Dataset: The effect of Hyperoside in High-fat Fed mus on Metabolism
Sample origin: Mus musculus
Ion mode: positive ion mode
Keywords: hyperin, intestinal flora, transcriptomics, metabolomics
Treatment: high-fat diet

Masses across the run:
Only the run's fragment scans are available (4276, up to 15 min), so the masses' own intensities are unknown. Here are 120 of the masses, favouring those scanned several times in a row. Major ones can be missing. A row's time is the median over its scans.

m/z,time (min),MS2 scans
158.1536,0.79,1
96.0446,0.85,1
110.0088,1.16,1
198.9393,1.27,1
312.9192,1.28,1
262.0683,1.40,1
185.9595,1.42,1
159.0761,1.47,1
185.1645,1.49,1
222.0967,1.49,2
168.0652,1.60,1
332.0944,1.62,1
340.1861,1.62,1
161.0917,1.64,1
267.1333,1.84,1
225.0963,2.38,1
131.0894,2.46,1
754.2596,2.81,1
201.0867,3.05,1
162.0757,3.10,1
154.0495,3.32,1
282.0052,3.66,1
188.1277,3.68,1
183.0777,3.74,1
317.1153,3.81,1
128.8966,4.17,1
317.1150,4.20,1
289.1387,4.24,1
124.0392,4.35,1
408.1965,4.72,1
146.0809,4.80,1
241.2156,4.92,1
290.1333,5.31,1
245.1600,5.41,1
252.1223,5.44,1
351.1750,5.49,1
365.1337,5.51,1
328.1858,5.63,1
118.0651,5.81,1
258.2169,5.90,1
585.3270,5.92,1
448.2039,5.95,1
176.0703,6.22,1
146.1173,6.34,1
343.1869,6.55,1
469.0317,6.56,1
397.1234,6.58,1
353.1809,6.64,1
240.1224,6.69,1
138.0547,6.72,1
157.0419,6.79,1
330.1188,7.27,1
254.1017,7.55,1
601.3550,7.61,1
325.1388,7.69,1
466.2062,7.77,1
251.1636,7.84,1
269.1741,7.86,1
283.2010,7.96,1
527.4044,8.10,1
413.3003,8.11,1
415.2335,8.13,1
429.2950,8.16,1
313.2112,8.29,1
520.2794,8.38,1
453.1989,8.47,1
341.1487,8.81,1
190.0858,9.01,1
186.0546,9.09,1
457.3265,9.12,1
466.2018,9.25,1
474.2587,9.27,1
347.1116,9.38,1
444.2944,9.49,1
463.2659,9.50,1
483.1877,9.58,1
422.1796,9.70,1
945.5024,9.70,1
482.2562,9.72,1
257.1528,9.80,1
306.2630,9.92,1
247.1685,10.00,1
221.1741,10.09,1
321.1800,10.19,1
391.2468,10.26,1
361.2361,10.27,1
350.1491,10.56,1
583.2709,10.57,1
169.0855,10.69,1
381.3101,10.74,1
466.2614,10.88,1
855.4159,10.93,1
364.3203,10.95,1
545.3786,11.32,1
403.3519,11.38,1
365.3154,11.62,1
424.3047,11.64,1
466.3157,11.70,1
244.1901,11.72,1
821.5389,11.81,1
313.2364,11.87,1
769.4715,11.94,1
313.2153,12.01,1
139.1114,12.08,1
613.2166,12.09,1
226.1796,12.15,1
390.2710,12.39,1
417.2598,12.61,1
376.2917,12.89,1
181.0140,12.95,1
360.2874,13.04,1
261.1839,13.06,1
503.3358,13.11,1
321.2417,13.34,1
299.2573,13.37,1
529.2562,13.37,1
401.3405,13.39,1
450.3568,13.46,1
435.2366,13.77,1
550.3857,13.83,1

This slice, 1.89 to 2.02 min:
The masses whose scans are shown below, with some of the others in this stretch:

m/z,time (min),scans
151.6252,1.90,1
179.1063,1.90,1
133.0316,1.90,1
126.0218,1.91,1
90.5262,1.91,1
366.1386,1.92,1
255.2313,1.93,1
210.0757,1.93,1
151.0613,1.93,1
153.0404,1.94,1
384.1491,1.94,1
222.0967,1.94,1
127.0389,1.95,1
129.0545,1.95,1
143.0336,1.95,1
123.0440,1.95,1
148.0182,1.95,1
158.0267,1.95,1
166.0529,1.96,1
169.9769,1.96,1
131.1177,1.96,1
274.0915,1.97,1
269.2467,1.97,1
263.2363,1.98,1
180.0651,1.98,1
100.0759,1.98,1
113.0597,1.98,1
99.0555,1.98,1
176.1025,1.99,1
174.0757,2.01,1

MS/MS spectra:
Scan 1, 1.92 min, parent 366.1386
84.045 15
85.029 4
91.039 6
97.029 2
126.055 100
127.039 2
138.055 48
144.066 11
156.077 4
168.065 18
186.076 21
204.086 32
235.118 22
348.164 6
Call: Ion C14H24NO10+, likely [M+H-H2O]+ of C14H25NO11; structure open. Likely class: Organooxygen compounds.
Peaks:
  84.045 C4H6NO+
  91.039 C3H7O3+
  126.055 C6H8NO2+
  138.055 C7H8NO2+
  144.066 C6H10NO3+
  168.065 C8H10NO3+
  186.076 C8H12NO4+
  204.086 C8H14NO5+
  235.118 C10H19O6+
Ranked candidates for C14H25NO11 [M+H-H2O]+:
  Glycan Lacto-N-biose, CC(=O)NC1C(O)OC(CO)C(O)C1OC1OC(CO)C(O)C(O)C1O 0.06
  Gal.beta.1-4GlcNAc, CC(=O)NC1C(O)OC(CO)C(OC2OC(CO)C(O)C(O)C2O)C1O 0.04
  none of these 0.90

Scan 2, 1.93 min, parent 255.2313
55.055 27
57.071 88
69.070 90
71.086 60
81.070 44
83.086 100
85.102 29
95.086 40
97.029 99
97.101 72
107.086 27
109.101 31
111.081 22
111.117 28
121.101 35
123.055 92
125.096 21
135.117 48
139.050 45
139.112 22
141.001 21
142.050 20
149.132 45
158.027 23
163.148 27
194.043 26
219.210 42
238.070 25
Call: Ion formula C16H31O2+; adduct and structure open. Likely class: Fatty Acyls.
Peaks:
  55.055 C4H7+
  57.071 C4H9+
  69.070 C5H9+
  71.086 C5H11+
  81.070 C6H9+
  83.086 C6H11+
  85.102 C6H13+
  95.086 C7H11+
  97.101 C7H13+
  107.086 C8H11+
  109.101 C8H13+
  111.081 C7H11O+
  111.117 C8H15+
  121.101 C9H13+
  125.096 C8H13O+
  135.117 C10H15+
  139.112 C9H15O+
  219.210 C16H27+ (loss of 2 H2O)

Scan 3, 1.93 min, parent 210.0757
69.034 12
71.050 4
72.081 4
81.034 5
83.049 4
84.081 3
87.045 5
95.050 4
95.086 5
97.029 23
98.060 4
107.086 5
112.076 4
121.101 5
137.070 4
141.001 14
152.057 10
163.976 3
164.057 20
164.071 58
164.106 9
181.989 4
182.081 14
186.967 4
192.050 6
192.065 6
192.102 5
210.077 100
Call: Ion formula C10H12NO4+; adduct and structure open.
Peaks:
  69.034 C4H5O+
  71.050 C4H7O+
  81.034 C5H5O+
  83.049 C5H7O+
  87.045 C4H7O2+
  95.050 C6H7O+
  95.086 C7H11+
  97.029 C5H5O2+
  98.060 C5H8NO+
  107.086 C8H11+
  112.076 C6H10NO+ (loss of C4H2O3)
  164.071 C9H10NO2+ (loss of CH2O2)
  182.081 C9H12NO3+ (loss of CO)
  192.065 C10H10NO3+ (loss of H2O)
  210.077 C10H12NO4+ (precursor)

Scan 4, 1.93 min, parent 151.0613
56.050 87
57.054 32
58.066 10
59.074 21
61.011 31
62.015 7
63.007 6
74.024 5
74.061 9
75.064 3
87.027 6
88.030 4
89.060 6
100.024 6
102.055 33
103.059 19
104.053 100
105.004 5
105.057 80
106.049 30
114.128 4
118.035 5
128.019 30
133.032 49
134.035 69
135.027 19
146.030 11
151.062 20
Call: [M+H]+ of C5H11NO2S, probably Methionine, CSCCC(N)C(=O)O. Likely class: Carboxylic acids and derivatives. What was isolated is the M+1 isotope of that ion.

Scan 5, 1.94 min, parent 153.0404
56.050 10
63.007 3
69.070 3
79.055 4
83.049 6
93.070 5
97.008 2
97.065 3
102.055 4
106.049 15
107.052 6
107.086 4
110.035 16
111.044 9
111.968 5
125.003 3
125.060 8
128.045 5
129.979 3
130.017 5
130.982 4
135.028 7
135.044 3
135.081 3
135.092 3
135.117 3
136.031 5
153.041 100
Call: Ion C5H5N4O2+, likely [M+H]+ of C5H4N4O2; structure open.

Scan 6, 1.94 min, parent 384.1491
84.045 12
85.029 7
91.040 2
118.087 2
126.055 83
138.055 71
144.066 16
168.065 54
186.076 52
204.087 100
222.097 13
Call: Elutes with scan 1, and the two masses fit one molecule, C14H25NO11, as [M+H-H2O]+ there and [M+H]+ here. [M+H]+ of C14H25NO11: Gal.beta.1-4GlcNAc, CC(=O)NC1C(O)OC(CO)C(OC2OC(CO)C(O)C(O)C2O)C1O, or an isomer much like it.
Peaks:
  84.045 C4H6NO+
  85.029 C4H5O2+
  126.055 C6H8NO2+
  138.055 C7H8NO2+
  144.066 C6H10NO3+
  168.065 C8H10NO3+
  186.076 C8H12NO4+
  204.087 C8H14NO5+
  222.097 C8H16NO6+
Ranked candidates for C14H25NO11 [M+H]+:
  Gal.beta.1-4GlcNAc, CC(=O)NC1C(O)OC(CO)C(OC2OC(CO)C(O)C(O)C2O)C1O 0.14
  Glycan Lacto-N-biose, CC(=O)NC1C(O)OC(CO)C(O)C1OC1OC(CO)C(O)C(O)C1O 0.14
  beta-Galp-(1->6)-GlcNAcp, CC(=O)NC1C(O)OC(COC2OC(CO)C(O)C(O)C2O)C(O)C1O 0.07
  beta-GalpNAc-(1->2)-Galp, CC(=O)NC1C(OC2C(O)OC(CO)C(O)C2O)OC(CO)C(O)C1O 0.03
  none of these 0.62

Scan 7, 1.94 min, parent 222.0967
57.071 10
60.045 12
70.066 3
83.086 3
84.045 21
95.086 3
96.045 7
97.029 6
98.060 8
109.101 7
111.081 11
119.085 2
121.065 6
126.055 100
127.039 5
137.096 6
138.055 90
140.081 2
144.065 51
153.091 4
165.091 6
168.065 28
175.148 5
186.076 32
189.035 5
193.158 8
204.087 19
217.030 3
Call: Neutral formula C8H15NO6 ([M+H]+); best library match N-acetylglucosamine, SMILES C(C)(O)=NC1C(O)OC(CO)C(O)C1O. The spectrum does not separate it from N-Acetyl-D-Mannosamine (CC(O)=NC(C=O)C(O)C(O)C(O)CO).
Peaks:
  60.045 C2H6NO+
  84.045 C4H6NO+
  96.045 C5H6NO+
  97.029 C5H5O2+
  98.060 C5H8NO+
  126.055 C6H8NO2+
  127.039 C6H7O3+
  138.055 C7H8NO2+
  144.065 C6H10NO3+ (loss of C2H6O3)
  168.065 C8H10NO3+ (loss of 3 H2O)
  186.076 C8H12NO4+ (loss of 2 H2O)
  204.087 C8H14NO5+ (loss of H2O)

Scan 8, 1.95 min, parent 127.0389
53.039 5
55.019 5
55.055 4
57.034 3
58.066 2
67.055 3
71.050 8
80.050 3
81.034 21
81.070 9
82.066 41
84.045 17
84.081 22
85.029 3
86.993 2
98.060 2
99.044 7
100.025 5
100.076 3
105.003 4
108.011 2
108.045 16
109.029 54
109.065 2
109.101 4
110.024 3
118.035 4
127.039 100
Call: Losses from the precursor: H2O to 109.029, CO to 99.044, CH2O2 to 81.034. Low-mass fragments fit 109.029 C6H5O2+, 99.044 C5H7O2+, 85.029 C4H5O2+, 81.034 C5H5O+.

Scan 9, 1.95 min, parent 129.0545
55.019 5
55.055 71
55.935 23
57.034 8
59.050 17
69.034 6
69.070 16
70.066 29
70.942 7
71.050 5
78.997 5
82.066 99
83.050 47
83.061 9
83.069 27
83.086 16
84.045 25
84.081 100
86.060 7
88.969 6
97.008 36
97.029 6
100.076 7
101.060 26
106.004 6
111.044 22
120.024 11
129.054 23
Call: Losses from the precursor: H2O to 111.044, CO to 101.060, CH2O2 to 83.050, C2H2O3 to 55.055. Low-mass fragments fit 111.044 C6H7O2+, 101.060 C5H9O2+, 97.029 C5H5O2+, 84.045 C4H6NO+, 83.061 C4H7N2+, 83.050 C5H7O+, 71.050 C4H7O+, 69.034 C4H5O+.

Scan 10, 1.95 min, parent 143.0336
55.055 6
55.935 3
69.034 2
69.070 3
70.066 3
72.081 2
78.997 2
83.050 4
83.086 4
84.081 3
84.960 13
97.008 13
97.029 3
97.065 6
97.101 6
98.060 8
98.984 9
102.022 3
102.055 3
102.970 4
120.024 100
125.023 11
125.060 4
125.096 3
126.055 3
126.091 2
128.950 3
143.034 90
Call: Ion C6H7O4+, likely [M+H]+ of C6H6O4; structure open. Some main peaks are unassigned, so the spectrum may be mixed.

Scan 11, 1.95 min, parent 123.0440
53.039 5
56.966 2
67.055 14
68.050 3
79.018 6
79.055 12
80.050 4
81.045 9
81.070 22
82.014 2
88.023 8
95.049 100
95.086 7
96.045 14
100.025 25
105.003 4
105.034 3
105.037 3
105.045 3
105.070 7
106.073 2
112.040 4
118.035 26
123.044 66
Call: Ion C7H7O2+, likely [M+H]+ of C7H6O2; structure open.
Peaks:
  53.039 C4H5+ (loss of C3H2O2)
  67.055 C5H7+ (loss of C2O2)
  79.018 C5H3O+ (loss of C2H4O)
  79.055 C6H7+ (loss of CO2)
  95.049 C6H7O+ (loss of CO)
  123.044 C7H7O2+ (precursor)

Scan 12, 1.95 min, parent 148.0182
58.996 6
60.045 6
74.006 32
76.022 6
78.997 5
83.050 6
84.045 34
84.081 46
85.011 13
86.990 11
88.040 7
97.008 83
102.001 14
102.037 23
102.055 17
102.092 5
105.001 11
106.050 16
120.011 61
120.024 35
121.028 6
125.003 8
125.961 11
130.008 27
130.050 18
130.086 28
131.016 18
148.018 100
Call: Losses from the precursor: H2O to 130.008, CO to 120.024. Low-mass fragments fit 88.040 C3H6NO2+, 84.045 C4H6NO+, 83.050 C5H7O+.

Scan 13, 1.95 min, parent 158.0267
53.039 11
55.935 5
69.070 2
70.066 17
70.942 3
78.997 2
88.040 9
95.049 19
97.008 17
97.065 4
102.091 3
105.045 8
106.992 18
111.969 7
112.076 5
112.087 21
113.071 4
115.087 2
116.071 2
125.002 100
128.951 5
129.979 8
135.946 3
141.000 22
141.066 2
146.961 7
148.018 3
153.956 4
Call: Best ion formula, uncertain: C6H8NO2S+.

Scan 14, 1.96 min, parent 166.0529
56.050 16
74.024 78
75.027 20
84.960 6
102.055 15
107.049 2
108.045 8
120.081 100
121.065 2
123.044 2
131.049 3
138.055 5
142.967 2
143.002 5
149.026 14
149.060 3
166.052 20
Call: Best ion formula, uncertain: C5H12NO3S+. The call may need more than this one scan.
Peaks:
  56.050 C3H6N+
  74.024 C2H4NO2+ (loss of C3H8OS)
  102.055 C4H8NO2+ (loss of CH4OS)
  149.026 C5H9O3S+ (loss of NH3)
  166.052 C5H12NO3S+ (precursor)

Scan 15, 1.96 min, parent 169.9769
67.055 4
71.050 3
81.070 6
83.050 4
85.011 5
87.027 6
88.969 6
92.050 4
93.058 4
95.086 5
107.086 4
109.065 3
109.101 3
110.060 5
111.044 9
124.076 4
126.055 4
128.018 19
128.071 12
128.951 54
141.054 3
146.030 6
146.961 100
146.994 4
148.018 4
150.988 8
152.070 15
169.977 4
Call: Reads as iron adduct ion (FeC4H6N2O2+).

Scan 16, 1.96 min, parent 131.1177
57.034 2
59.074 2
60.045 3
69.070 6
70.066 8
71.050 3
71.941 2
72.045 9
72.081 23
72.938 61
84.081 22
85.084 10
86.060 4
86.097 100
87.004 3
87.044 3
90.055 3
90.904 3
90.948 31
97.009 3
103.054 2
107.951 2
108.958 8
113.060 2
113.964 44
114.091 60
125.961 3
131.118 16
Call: Ion formula C6H15N2O+; adduct and structure open.
Peaks:
  69.070 C5H9+ (loss of CH6N2O)
  70.066 C4H8N+ (loss of C2H7NO)
  72.045 C3H6NO+ (loss of C3H9N)
  72.081 C4H10N+ (loss of C2H5NO)
  84.081 C5H10N+ (loss of CH5NO)
  86.097 C5H12N+ (loss of CH3NO)
  114.091 C6H12NO+ (loss of NH3)
  131.118 C6H15N2O+ (precursor)
Ranked candidates for C6H14N2O [M+H]+:
  N-acetylputrescine, CC(=O)NCCCCN 0.17
  N-(5-aminopentyl)formamide, NCCCCCNC=O 0.04
  none of these 0.79

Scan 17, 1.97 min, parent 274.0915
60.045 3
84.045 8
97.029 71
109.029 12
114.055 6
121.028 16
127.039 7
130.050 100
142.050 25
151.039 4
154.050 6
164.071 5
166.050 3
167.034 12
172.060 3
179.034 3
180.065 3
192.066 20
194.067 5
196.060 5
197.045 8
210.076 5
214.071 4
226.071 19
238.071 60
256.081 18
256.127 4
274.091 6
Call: Ion formula C11H16NO7+; adduct and structure open. Likely class: Carboxylic acids and derivatives.
Peaks:
  84.045 C4H6NO+
  97.029 C5H5O2+
  109.029 C6H5O2+
  114.055 C5H8NO2+
  121.028 C7H5O2+
  127.039 C6H7O3+
  130.050 C5H8NO3+
  142.050 C6H8NO3+
  151.039 C8H7O3+
  154.050 C7H8NO3+
  164.071 C9H10NO2+
  167.034 C8H7O4+
  192.066 C10H10NO3+
  196.060 C9H10NO4+ (loss of C2H6O3)
  197.045 C9H9O5+ (loss of C2H7NO2)
  210.076 C10H12NO4+ (loss of CH2O2 + H2O)
  226.071 C10H12NO5+ (loss of CH4O2)
  238.071 C11H12NO5+ (loss of 2 H2O)
  256.081 C11H14NO6+ (loss of H2O)
  274.091 C11H16NO7+ (precursor)
Ranked candidates for C11H17NO8 [M+H-H2O]+:
  N-Fructosyl pyroglutamate, O=C(O)C1CCC(=O)N1CC1(O)OC(CO)C(O)C1O 0.12
  O=C(O)C1CCC(=O)N1CC1(O)OCC(O)C(O)C1O 0.07
  O=C(CN1C(=O)CCC1C(=O)O)C(O)C(O)C(O)CO 0.04
  none of these 0.77

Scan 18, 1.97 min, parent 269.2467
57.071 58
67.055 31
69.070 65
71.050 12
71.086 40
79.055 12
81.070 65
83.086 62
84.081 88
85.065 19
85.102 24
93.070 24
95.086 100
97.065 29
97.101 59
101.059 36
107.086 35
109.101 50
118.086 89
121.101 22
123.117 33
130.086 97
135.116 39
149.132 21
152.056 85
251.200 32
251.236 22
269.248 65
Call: Losses from the precursor: H2O to 251.236. Low-mass fragments fit 123.117 C9H15+, 109.101 C8H13+, 101.059 C5H9O2+, 97.101 C7H13+, 97.065 C6H9O+, 95.086 C7H11+, 85.102 C6H13+, 85.065 C5H9O+, 83.086 C6H11+.

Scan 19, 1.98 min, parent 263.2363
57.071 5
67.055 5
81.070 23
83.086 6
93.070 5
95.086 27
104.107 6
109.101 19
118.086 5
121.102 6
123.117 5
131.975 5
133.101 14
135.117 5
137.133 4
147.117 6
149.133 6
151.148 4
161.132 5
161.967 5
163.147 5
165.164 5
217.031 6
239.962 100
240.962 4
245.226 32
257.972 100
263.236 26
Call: Ion formula C18H31O+; adduct and structure open. Some main peaks are unassigned, so the spectrum may be mixed.

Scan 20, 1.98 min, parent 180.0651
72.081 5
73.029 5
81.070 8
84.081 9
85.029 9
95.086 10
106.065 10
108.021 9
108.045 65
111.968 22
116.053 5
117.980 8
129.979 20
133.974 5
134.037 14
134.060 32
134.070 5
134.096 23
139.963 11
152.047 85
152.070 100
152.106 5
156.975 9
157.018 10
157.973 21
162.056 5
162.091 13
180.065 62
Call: Ion C9H10NO3+, likely [M+H]+ of C9H9NO3; structure open.
Peaks:
  73.029 C3H5O2+
  81.070 C6H9+ (loss of C3HNO3)
  85.029 C4H5O2+ (loss of C5H5NO)
  106.065 C7H8N+ (loss of C2H2O3)
  108.045 C6H6NO+ (loss of C3H4O2)
  134.037 C8H6O2+•
  134.060 C8H8NO+ (loss of CH2O2)
  152.047 C8H8O3+•
  152.070 C8H10NO2+ (loss of CO)
  180.065 C9H10NO3+ (precursor)
Ranked candidates for C9H9NO3 [M+H]+:
  Adrenochrome, CN1CC(O)C2=CC(=O)C(=O)C=C21 0.34
  6-hydroxy-3-methyl-3,4-dihydro-1,4-benzoxazin-2-one, CC1Nc2cc(O)ccc2OC1=O 0.08
  5-hydroxy-3-methyl-3,4-dihydro-1,4-benzoxazin-2-one, CC1Nc2c(O)cccc2OC1=O 0.05
  none of these 0.53

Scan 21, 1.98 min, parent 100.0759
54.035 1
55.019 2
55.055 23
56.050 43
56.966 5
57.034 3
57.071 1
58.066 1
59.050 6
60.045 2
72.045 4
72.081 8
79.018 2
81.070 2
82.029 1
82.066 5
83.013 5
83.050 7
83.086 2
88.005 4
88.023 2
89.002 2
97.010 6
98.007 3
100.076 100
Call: Ion formula C5H10NO+; adduct and structure open.
Peaks:
  55.019 C3H3O+ (loss of C2H7N)
  55.055 C4H7+ (loss of CH3NO)
  56.050 C3H6N+ (loss of C2H4O)
  57.034 C3H5O+ (loss of C2H5N)
  59.050 C3H7O+ (loss of C2H3N)
  60.045 C2H6NO+ (loss of C3H4)
  72.045 C3H6NO+ (loss of C2H4)
  72.081 C4H10N+ (loss of CO)
  82.066 C5H8N+ (loss of H2O)
  83.050 C5H7O+ (loss of NH3)
  100.076 C5H10NO+ (precursor)

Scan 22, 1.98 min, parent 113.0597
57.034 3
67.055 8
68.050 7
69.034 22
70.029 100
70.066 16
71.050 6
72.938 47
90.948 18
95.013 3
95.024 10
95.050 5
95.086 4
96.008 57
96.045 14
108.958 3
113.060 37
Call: No annotation.

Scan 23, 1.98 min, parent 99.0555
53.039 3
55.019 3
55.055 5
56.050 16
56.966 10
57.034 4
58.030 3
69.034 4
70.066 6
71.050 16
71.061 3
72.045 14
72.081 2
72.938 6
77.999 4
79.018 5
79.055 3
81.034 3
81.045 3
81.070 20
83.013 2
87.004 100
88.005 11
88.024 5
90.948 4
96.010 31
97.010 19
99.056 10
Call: Losses from the precursor: HCN to 72.045, HNCO to 56.050.

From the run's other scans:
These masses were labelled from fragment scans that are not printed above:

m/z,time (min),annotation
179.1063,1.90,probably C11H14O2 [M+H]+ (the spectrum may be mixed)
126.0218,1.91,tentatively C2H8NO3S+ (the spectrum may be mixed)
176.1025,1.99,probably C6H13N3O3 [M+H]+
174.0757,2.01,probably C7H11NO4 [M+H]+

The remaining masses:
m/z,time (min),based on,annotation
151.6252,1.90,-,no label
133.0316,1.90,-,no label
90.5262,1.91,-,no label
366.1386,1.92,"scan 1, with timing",probably [M+H-H2O]+ of the molecule that gives 384.1491 (Gal.beta.1-4GlcNAc or an isomer)
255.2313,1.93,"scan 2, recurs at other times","C16H31O2+ (perhaps background, or a peak's tail)"
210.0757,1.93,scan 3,C10H12NO4+
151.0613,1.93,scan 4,perhaps an isotope peak of C5H12NO2S+
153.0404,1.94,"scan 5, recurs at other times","probably C5H4N4O2 [M+H]+ (perhaps background, or a peak's tail)"
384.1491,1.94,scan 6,"Gal.beta.1-4GlcNAc or an isomer, C14H25NO11 [M+H]+"
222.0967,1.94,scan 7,"putatively N-acetylglucosamine or an isomer, C8H15NO6 [M+H]+"
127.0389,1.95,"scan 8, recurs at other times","no label (perhaps background, or a peak's tail)"
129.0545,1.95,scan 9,no label
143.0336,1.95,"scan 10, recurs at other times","probably C6H6O4 [M+H]+ (the spectrum may be mixed) (perhaps background, or a peak's tail)"
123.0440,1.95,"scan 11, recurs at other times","probably C7H6O2 [M+H]+ (perhaps background, or a peak's tail)"
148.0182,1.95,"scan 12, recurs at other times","no label (perhaps background, or a peak's tail)"
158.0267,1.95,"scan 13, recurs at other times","tentatively C6H8NO2S+ (perhaps background, or a peak's tail)"
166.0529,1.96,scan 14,tentatively C5H12NO3S+
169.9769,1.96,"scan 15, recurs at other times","probably an iron adduct ion (perhaps background, or a peak's tail)"
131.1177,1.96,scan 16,C6H15N2O+
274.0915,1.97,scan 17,C11H16NO7+
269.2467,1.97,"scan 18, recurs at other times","no label (perhaps background, or a peak's tail)"
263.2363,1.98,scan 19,probably C18H31O+ (the spectrum may be mixed)
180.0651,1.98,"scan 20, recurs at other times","probably C9H9NO3 [M+H]+ (perhaps background, or a peak's tail)"
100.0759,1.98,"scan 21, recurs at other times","C5H10NO+ (perhaps background, or a peak's tail)"
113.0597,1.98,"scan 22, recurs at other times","no label (perhaps background, or a peak's tail)"
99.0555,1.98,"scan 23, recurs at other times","no label (perhaps background, or a peak's tail)"

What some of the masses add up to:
- At 1.94 min, 2 masses probably come from one molecule, Gal.beta.1-4GlcNAc or an isomer (C14H25NO11): 384.1491 [M+H]+ and 366.1386 [M+H-H2O]+.